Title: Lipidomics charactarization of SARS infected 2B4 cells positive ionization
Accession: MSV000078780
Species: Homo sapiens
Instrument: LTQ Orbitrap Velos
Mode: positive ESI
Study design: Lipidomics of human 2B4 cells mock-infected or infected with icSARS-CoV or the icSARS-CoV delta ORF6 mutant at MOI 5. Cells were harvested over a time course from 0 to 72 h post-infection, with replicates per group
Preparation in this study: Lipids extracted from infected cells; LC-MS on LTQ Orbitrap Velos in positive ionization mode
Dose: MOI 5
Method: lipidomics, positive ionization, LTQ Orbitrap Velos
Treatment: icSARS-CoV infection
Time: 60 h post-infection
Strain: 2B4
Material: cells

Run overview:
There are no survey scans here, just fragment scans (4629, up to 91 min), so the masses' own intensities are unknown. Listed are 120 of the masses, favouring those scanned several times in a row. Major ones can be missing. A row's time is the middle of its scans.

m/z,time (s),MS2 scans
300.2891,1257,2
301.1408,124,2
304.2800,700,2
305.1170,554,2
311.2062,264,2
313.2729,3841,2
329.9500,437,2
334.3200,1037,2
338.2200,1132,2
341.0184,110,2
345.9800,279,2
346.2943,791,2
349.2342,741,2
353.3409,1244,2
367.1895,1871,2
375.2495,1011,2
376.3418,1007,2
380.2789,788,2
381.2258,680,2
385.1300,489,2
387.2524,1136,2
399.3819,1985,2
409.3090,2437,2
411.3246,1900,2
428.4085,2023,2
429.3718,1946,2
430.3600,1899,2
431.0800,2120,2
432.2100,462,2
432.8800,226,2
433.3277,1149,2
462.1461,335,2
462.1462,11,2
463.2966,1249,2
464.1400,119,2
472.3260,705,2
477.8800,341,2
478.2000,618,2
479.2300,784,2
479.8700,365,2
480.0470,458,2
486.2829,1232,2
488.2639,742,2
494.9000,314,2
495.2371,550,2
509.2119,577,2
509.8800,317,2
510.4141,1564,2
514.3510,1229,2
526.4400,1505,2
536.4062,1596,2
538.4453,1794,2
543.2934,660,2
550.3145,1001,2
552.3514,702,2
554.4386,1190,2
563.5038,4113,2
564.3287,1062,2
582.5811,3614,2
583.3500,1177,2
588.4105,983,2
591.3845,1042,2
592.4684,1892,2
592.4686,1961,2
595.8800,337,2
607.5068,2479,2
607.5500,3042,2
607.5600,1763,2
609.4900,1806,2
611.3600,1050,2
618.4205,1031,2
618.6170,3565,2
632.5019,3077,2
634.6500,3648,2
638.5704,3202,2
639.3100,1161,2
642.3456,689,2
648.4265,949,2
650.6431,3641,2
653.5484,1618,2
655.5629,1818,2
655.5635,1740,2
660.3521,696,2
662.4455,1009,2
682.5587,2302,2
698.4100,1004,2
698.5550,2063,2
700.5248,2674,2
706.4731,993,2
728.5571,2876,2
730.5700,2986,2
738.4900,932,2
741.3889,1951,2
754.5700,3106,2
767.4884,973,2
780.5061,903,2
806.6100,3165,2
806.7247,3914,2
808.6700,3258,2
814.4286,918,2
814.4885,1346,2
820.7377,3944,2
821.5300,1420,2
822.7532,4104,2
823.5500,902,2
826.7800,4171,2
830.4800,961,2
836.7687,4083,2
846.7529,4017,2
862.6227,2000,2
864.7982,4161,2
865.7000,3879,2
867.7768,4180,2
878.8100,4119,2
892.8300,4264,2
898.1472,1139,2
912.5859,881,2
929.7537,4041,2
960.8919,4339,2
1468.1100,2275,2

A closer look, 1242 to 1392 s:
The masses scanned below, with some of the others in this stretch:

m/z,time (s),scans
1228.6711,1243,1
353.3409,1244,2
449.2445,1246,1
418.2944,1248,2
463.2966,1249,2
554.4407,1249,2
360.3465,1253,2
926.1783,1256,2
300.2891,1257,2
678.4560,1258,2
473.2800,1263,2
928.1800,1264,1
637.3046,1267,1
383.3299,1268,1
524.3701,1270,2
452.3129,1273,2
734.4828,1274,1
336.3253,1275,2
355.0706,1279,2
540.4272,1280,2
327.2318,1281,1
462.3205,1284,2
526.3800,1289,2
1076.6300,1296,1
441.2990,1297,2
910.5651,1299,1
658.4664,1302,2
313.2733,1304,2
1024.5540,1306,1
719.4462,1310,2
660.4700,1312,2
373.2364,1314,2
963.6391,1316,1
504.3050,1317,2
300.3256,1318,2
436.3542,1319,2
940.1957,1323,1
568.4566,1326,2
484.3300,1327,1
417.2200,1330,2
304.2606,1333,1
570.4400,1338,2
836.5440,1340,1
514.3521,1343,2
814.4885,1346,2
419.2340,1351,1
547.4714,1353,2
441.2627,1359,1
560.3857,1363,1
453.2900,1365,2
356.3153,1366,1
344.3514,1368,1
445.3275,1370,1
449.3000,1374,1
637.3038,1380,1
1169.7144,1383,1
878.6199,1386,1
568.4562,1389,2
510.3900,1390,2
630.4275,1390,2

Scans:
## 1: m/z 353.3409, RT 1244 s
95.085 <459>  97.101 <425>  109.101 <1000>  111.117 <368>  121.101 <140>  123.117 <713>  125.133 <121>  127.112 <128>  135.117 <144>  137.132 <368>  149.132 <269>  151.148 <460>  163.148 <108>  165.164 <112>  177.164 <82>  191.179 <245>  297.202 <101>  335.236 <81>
Likely formula C23H44O2 ([M+H]+, ion C23H45O2+). Confidence 0.92.
Annotated peaks:
  95.085 = C7H11+
  97.101 = C7H13+
  109.101 = C8H13+
  111.117 = C8H15+
  121.101 = C9H13+
  123.117 = C9H15+
  125.133 = C9H17+
  127.112 = C8H15O+
  135.117 = C10H15+
  137.132 = C10H17+
  149.132 = C11H17+
  151.148 = C11H19+
  163.148 = C12H19+
  165.164 = C12H21+
  177.164 = C13H21+
  191.179 = C14H23+

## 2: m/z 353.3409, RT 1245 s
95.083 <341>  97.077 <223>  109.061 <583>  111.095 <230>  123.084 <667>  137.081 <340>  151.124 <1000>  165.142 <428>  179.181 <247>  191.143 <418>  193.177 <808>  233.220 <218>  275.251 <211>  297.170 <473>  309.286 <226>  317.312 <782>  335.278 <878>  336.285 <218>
Ion formula C23H45O2+; adduct and structure open. A better scan would help confirm this. Much of the strong signal is not assigned to this ion.

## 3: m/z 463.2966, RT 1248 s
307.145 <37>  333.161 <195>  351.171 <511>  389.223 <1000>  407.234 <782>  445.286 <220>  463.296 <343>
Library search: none. Candidate ion formulas, none certain: C27H44O4P+, score 0.43. Precursor loses H2O to 445.286, C4H8 to 407.234.

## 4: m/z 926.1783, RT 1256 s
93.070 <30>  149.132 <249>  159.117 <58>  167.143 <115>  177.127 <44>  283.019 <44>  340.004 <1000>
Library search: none. Formula: undetermined. Low-mass fragments fit 167.143 C11H19O+, 159.117 C12H15+, 149.132 C11H17+.

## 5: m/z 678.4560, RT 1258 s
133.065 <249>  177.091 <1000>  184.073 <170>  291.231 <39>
Ion formula probably C38H64NO9+. Confidence 0.66.
Annotated peaks:
  133.065 = C9H9O+
  177.091 = C11H13O2+

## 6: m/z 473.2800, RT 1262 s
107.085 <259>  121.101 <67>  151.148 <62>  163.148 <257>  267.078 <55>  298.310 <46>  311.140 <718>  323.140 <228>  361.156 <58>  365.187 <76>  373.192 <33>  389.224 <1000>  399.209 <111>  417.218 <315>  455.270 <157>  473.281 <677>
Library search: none. Candidate ion formulas, none certain: C28H42O4P+, score 0.52. If right, neutral C28H41O4P, [M+H]+. Under C28H42O4P+: fragments: 455.270 C28H40O3P+, 417.218 C24H34O4P+, 399.209 C24H32O3P+, 389.224 C23H34O3P+, 365.187 C20H30O4P+, 361.156 C20H26O4P+, 323.140 C17H24O4P+, 311.140 C16H24O4P+, 267.078 C13H16O4P+, 163.148 C12H19+, 151.148 C11H19+, 121.101 C9H13+, 107.085 C8H11+. Precursor loses H2O to 455.270, C4H8 to 417.218.

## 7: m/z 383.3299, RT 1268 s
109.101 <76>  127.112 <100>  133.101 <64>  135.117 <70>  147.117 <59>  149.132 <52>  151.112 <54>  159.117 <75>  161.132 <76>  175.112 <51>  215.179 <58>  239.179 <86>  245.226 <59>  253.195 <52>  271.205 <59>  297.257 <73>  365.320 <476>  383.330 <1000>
Ion formula C27H43O+; adduct and structure open. Confidence 0.99. Likely class: Steroids and steroid derivatives.
Annotated peaks:
  109.101 = C8H13+
  127.112 = C8H15O+
  133.101 = C10H13+
  135.117 = C10H15+
  147.117 = C11H15+
  149.132 = C11H17+
  151.112 = C10H15O+
  159.117 = C12H15+
  161.132 = C12H17+
  175.112 = C12H15O+
  215.179 = C16H23+
  239.179 = C18H23+
  245.226 = C18H29+
  253.195 = C19H25+
  271.205 = C19H27O+
  297.257 = C22H33+ loss of C5H10O
  365.320 = C27H41+ loss of H2O
  383.330 = C27H43O+ (precursor)
Chance of each structure:
  24-oxocholesterol (LMST01010133), CC(C)C(=O)CCC(C)C1CCC2C3CC=C4CC(O)CCC4(C)C3CCC12C as [M+H-H2O]+ (0.21)
  CC(C)C(=O)CCC(C)C1CCC2C3CC=C4CCCC(O)C4(C)C3CCC12C as [M+H-H2O]+ (0.06)
  7-dehydrodesmosterol, CC(C)=CCCC(C)C1CCC2C3=CC=C4CC(O)CCC4(C)C3CCC21C as [M+H]+ (0.04)
  CCCC(=O)CCC(C)C1CCC2C3CC=C4CC(O)CCC4(C)C3CCC12C as [M+H-H2O]+ (0.04)
  none of these (0.65)

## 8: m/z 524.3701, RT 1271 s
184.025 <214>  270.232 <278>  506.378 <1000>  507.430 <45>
Ion formula probably C26H55NO7P+. A better scan would help confirm this. Much of the strong signal is not assigned to this ion.

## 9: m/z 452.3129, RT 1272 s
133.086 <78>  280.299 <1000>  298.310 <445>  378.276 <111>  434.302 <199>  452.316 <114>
Tentatively the lipid LPE O-17:1 (C22H46NO6P, [M+H]+). Confidence 0.63.
Annotated peaks:
  280.299 = C19H38N+
  298.310 = C19H40NO+
  378.276 = C19H41NO4P+ loss of C3H6O2
  434.302 = C22H45NO5P+ loss of H2O
  452.316 = C22H47NO6P+ (precursor)

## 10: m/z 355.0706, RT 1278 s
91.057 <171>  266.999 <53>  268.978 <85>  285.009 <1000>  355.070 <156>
Reads as siloxane background ion. Confidence 0.95.

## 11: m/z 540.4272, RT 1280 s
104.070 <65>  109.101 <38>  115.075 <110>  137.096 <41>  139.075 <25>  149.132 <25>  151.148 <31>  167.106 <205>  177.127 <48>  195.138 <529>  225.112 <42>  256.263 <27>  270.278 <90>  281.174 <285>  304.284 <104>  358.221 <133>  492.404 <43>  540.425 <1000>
Ion formula probably C31H58NO6+. Confidence 0.88.
Annotated peaks:
  104.070 = C4H10NO2+
  109.101 = C8H13+
  115.075 = C6H11O2+
  137.096 = C9H13O+
  139.075 = C8H11O2+
  149.132 = C11H17+
  151.148 = C11H19+
  167.106 = C10H15O2+
  177.127 = C12H17O+
  195.138 = C12H19O2+
  225.112 = C12H17O4+
  256.263 = C16H34NO+
  270.278 = C17H36NO+
  281.174 = C16H25O4+
  304.284 = C17H38NO3+
  358.221 = C18H32NO6+
  492.404 = C30H54NO4+ loss of CH4O2
  540.425 = C31H58NO6+ (precursor)

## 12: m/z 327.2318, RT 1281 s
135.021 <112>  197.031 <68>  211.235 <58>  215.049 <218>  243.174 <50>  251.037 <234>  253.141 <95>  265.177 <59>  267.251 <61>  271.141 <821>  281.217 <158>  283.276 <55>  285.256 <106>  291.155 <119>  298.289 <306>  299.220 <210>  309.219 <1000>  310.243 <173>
Ion formula probably C22H31O2+. A better scan would help confirm this. Much of the strong signal is not assigned to this ion.

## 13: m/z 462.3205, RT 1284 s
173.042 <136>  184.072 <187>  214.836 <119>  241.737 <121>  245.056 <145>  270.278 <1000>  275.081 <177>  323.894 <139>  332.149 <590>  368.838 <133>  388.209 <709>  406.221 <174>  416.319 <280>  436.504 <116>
Ion formula probably C27H44NO5+.

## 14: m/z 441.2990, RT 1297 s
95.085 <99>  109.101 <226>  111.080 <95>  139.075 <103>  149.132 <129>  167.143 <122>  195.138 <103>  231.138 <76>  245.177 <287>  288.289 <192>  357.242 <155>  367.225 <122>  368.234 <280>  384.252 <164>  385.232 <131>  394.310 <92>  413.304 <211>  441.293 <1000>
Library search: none. Formula: undetermined. Precursor loses CO to 413.304. Low-mass fragments fit 167.143 C11H19O+, 149.132 C11H17+, 111.080 C7H11O+, 109.101 C8H13+, 95.085 C7H11+.

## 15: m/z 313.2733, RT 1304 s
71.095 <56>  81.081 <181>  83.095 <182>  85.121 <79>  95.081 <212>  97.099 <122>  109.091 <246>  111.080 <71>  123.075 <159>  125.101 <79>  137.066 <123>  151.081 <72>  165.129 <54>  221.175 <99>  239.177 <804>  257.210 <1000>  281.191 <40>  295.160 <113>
Ion formula probably C19H37O3+. Much of the strong signal is not assigned to this ion.

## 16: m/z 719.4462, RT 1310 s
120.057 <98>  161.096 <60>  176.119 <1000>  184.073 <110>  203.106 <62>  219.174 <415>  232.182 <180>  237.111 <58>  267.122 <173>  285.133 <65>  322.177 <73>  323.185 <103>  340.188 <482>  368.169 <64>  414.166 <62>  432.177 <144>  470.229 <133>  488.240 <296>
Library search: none. Candidate ion formulas, none certain: C39H63N2O10+, score 0.19.

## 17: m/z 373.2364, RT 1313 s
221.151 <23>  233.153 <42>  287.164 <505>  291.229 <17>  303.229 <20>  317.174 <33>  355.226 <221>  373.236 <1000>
Ion formula C23H33O4+; adduct and structure open. Confidence 0.99.
Annotated peaks:
  233.153 = C15H21O2+
  287.164 = C18H23O3+ loss of C5H10O
  317.174 = C19H25O4+ loss of C4H8
  355.226 = C23H31O3+ loss of H2O
  373.236 = C23H33O4+ (precursor)

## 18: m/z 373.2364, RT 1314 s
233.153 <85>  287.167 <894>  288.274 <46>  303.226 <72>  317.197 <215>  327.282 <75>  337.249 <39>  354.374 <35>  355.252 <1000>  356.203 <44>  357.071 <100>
Ion formula C23H33O4+; adduct and structure open. A better scan would help confirm this. Much of the strong signal is not assigned to this ion.

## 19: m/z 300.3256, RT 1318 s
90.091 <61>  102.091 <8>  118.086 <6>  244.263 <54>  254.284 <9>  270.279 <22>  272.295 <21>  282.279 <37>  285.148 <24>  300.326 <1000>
Ion formula C19H42NO+; adduct and structure open. Confidence 0.97.
Annotated peaks:
  90.091 = C4H12NO+
  102.091 = C5H12NO+
  244.263 = C15H34NO+ loss of C4H8
  254.284 = C17H36N+ loss of C2H6O
  270.279 = C17H36NO+ loss of C2H6
  272.295 = C17H38NO+ loss of C2H4
  300.326 = C19H42NO+ (precursor)

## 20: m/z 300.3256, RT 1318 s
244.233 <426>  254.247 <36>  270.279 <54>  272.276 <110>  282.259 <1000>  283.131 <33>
Ion formula C19H42NO+; adduct and structure open. A better scan would help confirm this. Much of the strong signal is not assigned to this ion.

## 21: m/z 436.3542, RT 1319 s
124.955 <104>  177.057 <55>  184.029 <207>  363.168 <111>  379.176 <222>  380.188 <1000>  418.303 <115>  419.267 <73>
Ion formula C23H51NO4P+; adduct and structure open. A better scan would help confirm this.

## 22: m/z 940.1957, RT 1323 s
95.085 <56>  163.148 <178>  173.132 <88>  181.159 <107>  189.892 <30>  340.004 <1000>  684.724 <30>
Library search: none. Formula: undetermined. Low-mass fragments fit 173.132 C13H17+, 163.148 C12H19+, 95.085 C7H11+.

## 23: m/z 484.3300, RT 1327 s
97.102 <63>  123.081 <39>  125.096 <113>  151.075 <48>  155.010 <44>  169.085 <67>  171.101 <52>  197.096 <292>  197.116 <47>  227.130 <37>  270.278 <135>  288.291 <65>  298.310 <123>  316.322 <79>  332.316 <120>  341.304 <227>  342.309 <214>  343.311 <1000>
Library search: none. Formula: undetermined. Precursor loses C2H8NO4P to 343.311. Low-mass fragments fit 125.096 C8H13O+, 97.102 C7H13+.

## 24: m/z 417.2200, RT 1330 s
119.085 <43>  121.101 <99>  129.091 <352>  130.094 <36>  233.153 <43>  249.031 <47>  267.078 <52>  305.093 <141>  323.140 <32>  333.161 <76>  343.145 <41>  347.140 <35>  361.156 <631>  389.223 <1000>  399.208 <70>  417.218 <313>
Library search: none. Formula: undetermined. Low-mass fragments fit 129.091 C7H13O2+, 121.101 C9H13+.

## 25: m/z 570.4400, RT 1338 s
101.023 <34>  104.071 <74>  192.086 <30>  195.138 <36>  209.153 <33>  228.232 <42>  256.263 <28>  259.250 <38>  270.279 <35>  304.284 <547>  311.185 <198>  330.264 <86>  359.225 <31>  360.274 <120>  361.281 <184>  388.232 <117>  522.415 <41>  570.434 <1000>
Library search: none. Formula: undetermined. Low-mass fragments fit 104.071 C4H10NO2+, 101.023 C4H5O3+.

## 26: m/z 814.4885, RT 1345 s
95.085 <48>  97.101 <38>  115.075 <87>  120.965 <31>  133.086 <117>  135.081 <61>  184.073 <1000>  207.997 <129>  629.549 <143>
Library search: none. Formula: undetermined. Low-mass fragments fit 135.081 C9H11O+, 133.086 C6H13O3+, 115.075 C6H11O2+.

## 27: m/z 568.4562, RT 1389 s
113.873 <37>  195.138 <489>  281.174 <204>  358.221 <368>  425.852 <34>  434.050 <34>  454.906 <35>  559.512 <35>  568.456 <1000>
Ion formula probably C33H62NO6+. Confidence 0.53.
Annotated peaks:
  195.138 = C12H19O2+
  281.174 = C16H25O4+
  358.221 = C18H32NO6+
  568.456 = C33H62NO6+ (precursor)

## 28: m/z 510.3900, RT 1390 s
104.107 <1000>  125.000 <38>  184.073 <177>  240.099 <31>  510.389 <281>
Probably LPC O-18:0, C26H56NO6P, as [M+H]+. Confidence 0.74.
Annotated peaks:
  104.107 = C5H14NO+
  184.073 = C5H15NO4P+
  510.389 = C26H57NO6P+ (precursor)

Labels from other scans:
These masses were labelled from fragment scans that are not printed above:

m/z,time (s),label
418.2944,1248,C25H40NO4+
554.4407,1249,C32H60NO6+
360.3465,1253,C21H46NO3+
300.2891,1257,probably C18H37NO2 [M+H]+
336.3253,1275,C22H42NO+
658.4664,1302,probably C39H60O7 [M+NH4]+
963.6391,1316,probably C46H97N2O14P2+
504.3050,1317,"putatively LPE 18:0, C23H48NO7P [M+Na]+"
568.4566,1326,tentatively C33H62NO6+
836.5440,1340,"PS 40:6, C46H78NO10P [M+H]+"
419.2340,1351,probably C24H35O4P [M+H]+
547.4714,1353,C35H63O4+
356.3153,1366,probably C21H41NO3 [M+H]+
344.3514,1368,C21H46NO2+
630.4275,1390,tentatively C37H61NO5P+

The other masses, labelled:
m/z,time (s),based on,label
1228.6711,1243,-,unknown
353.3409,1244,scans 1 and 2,probably C23H44O2 [M+H]+
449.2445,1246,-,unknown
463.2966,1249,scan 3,unknown
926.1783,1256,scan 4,unknown
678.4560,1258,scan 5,tentatively C38H64NO9+
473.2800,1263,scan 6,unknown
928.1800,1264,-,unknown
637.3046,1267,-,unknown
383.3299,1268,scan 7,C27H43O+
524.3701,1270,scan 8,tentatively C26H55NO7P+ (the spectrum may be mixed)
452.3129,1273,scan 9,"tentatively LPE O-17:1, C22H46NO6P [M+H]+"
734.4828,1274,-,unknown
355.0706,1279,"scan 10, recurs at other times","probably a siloxane background ion (perhaps background, or a peak's tail)"
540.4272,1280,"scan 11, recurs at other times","tentatively C31H58NO6+ (perhaps background, or a peak's tail)"
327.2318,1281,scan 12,tentatively C22H31O2+ (the spectrum may be mixed)
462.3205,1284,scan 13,tentatively C27H44NO5+
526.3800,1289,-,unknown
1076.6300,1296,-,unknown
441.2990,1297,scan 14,unknown
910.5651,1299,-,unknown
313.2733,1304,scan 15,tentatively C19H37O3+ (the spectrum may be mixed)
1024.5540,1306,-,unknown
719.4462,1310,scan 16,unknown
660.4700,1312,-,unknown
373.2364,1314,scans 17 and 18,C23H33O4+
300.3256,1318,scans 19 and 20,C19H42NO+
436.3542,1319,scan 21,probably C23H51NO4P+
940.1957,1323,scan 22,unknown
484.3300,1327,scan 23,unknown
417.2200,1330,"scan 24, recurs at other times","unknown (perhaps background, or a peak's tail)"
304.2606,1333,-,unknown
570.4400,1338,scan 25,unknown
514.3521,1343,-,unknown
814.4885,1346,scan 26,unknown
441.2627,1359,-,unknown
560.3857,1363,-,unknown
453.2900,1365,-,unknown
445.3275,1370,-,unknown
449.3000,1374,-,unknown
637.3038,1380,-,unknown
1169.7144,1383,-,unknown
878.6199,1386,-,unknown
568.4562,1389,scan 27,tentatively C33H62NO6+
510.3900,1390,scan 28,"likely LPC O-18:0, C26H56NO6P [M+H]+"